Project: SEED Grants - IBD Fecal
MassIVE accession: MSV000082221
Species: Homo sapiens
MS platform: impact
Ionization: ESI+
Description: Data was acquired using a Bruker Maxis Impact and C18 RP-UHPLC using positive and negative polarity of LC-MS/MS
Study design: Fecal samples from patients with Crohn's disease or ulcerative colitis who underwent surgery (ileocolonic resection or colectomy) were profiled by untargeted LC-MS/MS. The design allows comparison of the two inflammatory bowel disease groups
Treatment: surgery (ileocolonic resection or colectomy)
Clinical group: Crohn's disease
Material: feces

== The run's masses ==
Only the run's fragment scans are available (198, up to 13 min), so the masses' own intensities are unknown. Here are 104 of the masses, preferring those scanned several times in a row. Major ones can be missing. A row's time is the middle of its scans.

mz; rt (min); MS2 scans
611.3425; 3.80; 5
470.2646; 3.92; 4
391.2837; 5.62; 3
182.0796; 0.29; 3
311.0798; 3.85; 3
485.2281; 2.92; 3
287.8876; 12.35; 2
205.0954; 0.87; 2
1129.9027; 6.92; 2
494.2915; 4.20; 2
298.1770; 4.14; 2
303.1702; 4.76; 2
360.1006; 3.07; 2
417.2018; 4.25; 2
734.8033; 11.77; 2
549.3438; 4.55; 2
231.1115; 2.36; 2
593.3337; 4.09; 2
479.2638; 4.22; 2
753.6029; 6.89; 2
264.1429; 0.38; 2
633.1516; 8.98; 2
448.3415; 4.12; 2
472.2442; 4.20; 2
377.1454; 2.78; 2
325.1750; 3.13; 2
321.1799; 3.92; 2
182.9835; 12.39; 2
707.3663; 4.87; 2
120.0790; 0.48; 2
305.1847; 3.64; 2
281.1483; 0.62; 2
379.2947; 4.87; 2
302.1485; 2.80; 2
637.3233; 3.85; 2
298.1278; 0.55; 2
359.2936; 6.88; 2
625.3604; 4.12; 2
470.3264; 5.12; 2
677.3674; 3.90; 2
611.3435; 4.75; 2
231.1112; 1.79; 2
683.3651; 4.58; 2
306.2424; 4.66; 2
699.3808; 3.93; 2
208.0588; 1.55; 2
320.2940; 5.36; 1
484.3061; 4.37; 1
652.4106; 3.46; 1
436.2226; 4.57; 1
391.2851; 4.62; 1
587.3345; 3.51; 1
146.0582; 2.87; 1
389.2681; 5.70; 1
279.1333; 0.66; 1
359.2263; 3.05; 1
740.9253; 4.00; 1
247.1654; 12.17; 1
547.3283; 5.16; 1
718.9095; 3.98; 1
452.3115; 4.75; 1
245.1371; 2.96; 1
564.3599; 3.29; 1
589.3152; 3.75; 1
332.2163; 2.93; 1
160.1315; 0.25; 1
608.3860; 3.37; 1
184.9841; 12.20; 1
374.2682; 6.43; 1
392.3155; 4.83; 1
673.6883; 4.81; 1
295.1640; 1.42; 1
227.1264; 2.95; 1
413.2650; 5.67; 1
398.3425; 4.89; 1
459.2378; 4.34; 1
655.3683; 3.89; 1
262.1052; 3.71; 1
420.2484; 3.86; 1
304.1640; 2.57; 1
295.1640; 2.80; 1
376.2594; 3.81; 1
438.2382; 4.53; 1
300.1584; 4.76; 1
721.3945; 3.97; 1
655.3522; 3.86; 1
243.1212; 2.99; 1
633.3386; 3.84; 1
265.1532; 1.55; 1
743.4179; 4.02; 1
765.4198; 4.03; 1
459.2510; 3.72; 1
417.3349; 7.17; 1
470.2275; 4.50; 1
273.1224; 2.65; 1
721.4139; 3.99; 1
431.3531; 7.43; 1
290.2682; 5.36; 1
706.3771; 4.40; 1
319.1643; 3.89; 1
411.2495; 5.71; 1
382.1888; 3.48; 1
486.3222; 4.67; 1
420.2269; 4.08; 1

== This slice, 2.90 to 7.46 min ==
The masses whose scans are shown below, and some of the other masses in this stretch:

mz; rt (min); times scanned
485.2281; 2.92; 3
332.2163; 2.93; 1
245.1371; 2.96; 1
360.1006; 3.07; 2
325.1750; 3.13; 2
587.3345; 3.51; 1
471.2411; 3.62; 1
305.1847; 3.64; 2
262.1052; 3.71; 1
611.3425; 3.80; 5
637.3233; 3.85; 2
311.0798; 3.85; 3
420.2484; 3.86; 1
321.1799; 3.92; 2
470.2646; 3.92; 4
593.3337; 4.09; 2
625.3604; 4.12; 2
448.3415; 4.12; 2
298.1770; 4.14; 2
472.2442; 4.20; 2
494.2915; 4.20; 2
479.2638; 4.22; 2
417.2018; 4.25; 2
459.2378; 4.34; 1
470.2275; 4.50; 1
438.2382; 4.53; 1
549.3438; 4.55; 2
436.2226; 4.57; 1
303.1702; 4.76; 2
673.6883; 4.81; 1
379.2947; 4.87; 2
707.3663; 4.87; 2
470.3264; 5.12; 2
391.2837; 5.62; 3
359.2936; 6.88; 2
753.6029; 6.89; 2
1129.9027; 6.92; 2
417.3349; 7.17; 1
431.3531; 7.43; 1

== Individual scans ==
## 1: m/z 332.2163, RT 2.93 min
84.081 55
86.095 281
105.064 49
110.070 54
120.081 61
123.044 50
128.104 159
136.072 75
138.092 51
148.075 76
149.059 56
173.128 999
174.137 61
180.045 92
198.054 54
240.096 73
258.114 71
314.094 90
Likely formula C15H29N3O5 ([M+H]+, ion C15H30N3O5+). Confidence 0.88. Likely class: Carboxylic acids and derivatives. A better scan would help confirm this.
Possible structures for C15H29N3O5 [M+H]+ (probability):
  Ser-Ile-Ile, CCC(C)C(NC(=O)C(NC(=O)C(N)CO)C(C)CC)C(=O)O 0.13
  Ser-Ile-Leu, CCC(C)C(NC(=O)C(N)CO)C(=O)NC(CC(C)C)C(=O)O 0.08
  Ser-Leu-Leu, CC(C)CC(NC(=O)C(CC(C)C)NC(=O)C(N)CO)C(=O)O 0.03
  Ser-Leu-Ile, CCC(C)C(NC(=O)C(CC(C)C)NC(=O)C(N)CO)C(=O)O 0.03
  something else 0.73
Assigned peaks:
  173.128 C8H17N2O2+
  149.059 C9H9O2+
  148.075 C9H10NO+
  123.044 C7H7O2+
  120.081 C8H10N+
  110.070 C5H8N3+
  105.064 C3H9N2O2+
  86.095 C5H12N+
  84.081 C5H10N+

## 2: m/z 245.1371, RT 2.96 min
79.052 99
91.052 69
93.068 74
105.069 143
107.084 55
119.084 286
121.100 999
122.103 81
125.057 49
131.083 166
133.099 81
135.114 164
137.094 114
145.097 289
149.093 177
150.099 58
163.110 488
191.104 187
Likely formula C12H20O5 ([M+H]+, ion C12H21O5+). Confidence 0.87.
Assigned peaks:
  191.104 C12H15O2+
  163.110 C11H15O+
  137.094 C9H13O+
  133.099 C10H13+
  131.083 C10H11+
  121.100 C9H13+
  119.084 C9H11+
  107.084 C8H11+
  105.069 C8H9+
  93.068 C7H9+
  79.052 C6H7+

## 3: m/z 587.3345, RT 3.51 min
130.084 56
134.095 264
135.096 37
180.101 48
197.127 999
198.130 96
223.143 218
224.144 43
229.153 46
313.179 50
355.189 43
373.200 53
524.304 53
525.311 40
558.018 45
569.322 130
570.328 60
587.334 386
Neutral losses: H2O to 569.322. Low-mass fragments fit 134.095 C9H12N+. Tentative formulas, best first: C29H51N2O8S+, score 0.11. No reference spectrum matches.

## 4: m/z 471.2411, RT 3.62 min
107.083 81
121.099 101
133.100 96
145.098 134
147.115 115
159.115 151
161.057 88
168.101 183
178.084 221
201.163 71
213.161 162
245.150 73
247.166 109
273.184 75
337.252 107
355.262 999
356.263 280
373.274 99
Best ion formula, uncertain: C24H39O7S+. Confidence 0.86. Likely class: Steroids and steroid derivatives.
Assigned peaks:
  355.262 C21H39O2S+
  337.252 C21H37OS+
  247.166 C16H23O2+
  245.150 C16H21O2+
  213.161 C16H21+
  201.163 C15H21+
  161.057 C10H9O2+
  159.115 C12H15+
  147.115 C11H15+
  133.100 C10H13+
  107.083 C8H11+

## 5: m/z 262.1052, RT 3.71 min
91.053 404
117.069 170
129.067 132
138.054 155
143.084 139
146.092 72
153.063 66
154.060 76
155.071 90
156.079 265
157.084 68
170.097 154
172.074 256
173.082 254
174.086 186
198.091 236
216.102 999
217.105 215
Likely formula C14H15NO4 ([M+H]+, ion C14H16NO4+).

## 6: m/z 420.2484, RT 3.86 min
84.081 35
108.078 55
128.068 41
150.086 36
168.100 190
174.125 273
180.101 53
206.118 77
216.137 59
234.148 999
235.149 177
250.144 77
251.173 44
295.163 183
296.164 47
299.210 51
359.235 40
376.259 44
Best ion formula, uncertain: C22H34N3O5+. Confidence 0.76.
Assigned peaks:
  299.210 C19H27N2O+
  295.163 C15H23N2O4+
  251.173 C14H23N2O2+
  234.148 C14H20NO2+
  216.137 C14H18NO+
  180.101 C10H14NO2+
  174.125 C12H16N+
  168.100 C9H14NO2+
  128.068 C6H10NO2+
  108.078 C7H10N+

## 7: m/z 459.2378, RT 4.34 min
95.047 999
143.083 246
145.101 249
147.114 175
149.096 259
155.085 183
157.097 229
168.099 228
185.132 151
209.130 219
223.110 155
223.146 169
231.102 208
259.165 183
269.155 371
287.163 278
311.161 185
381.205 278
Best ion formula, uncertain: C26H35O7+. Confidence 0.76.
Assigned peaks:
  381.205 C24H29O4+
  311.161 C20H23O3+
  287.163 C18H23O3+
  269.155 C11H25O7+
  259.165 C17H23O2+
  223.146 C17H19+
  223.110 C16H15O+
  209.130 C16H17+
  185.132 C14H17+
  155.085 C12H11+
  149.096 C10H13O+
  143.083 C11H11+
  95.047 C6H7O+

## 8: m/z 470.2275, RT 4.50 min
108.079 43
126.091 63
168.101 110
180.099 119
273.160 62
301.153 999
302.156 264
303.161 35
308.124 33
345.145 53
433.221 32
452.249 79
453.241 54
Low-mass fragments fit 126.091 C7H12NO+. Tentative formulas, best first: C25H32N3O6+, score 0.34. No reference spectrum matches.

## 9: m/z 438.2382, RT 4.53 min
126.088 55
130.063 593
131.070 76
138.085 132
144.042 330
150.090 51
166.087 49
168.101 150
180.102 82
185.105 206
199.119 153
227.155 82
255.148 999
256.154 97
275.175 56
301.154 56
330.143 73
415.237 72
Low-mass fragments fit 168.101 C9H14NO2+, 130.063 C9H8N+. No formula scored well. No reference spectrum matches.

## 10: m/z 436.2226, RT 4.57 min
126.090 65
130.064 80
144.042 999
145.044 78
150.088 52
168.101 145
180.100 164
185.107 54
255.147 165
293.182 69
Low-mass fragments fit 168.101 C9H14NO2+, 130.064 C9H8N+. Tentative formulas, best first: C25H30N3O4+, score 0.32. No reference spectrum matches.

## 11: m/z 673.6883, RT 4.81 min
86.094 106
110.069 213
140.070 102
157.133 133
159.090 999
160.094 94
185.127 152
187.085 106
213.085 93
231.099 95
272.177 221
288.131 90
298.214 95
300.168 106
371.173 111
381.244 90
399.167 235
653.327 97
Low-mass fragments fit 159.090 C10H11N2+, 157.133 C8H17N2O+, 140.070 C7H10NO2+, 86.094 C5H12N+. No formula scored well. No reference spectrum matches.

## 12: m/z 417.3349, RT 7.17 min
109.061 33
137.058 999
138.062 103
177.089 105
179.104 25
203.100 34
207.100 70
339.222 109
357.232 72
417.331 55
Best ion formula, uncertain: C27H45O3+. Confidence 0.88.
Assigned peaks:
  417.331 precursor
  207.100 C12H15O3+
  177.089 C11H13O2+
  137.058 C8H9O2+

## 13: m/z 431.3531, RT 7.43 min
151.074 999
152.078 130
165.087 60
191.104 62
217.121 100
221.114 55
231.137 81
Best ion formula, uncertain: C28H47O3+. Confidence 0.79.
Possible structures for C28H46O3 [M+H]+ (probability):
  Cc1c(O)cc2c(c1C)OC(C)(C(=O)CCC(C)CCCC(C)CCCC(C)C)CC2 (in silico) 0.08
  Cc1c(O)cc2c(c1C)OC(C)(CCCC(C)CCCC(C)CCCC(C)C)CC2=O 0.05
  Cc1cc(O)c(C=O)c2c1OC(C)(CCCC(C)CCCC(C)CCCC(C)C)CC2 0.04
  Cc1c(O)cc2c(c1C)OC(C)(CCCC(C)CCCC(C)CCCC(C)C=O)CC2 (in silico) 0.03
  something else 0.80
Assigned peaks:
  231.137 C15H19O2+
  221.114 C13H17O3+
  217.121 C14H17O2+
  191.104 C12H15O2+
  151.074 C9H11O2+

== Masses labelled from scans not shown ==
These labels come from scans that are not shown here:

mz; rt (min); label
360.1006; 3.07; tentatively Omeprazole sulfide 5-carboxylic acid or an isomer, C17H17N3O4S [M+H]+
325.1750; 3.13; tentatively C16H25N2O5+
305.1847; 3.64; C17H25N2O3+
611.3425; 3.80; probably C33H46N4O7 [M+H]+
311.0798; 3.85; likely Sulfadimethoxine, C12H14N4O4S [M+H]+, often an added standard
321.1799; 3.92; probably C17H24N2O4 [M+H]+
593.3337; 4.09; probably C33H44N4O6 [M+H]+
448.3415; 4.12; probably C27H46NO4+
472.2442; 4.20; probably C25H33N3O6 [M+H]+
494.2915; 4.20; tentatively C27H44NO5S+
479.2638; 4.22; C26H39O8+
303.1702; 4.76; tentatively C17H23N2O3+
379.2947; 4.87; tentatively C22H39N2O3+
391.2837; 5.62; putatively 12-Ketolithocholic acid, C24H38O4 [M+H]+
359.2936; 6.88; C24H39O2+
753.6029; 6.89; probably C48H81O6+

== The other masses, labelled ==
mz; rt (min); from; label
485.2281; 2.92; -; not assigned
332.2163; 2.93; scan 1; probably C15H29N3O5 [M+H]+
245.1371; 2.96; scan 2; probably C12H20O5 [M+H]+
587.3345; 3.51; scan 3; not assigned
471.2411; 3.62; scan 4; tentatively C24H39O7S+
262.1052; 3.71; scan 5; probably C14H15NO4 [M+H]+
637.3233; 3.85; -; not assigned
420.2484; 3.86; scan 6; tentatively C22H34N3O5+
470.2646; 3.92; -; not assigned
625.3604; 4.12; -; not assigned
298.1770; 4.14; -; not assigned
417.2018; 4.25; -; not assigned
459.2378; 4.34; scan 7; tentatively C26H35O7+
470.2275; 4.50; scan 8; not assigned
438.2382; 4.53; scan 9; not assigned
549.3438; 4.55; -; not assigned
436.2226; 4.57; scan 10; not assigned
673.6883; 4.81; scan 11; not assigned
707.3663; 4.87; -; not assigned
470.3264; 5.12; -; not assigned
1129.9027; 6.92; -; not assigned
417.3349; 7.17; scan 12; tentatively C27H45O3+
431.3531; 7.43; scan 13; tentatively C28H47O3+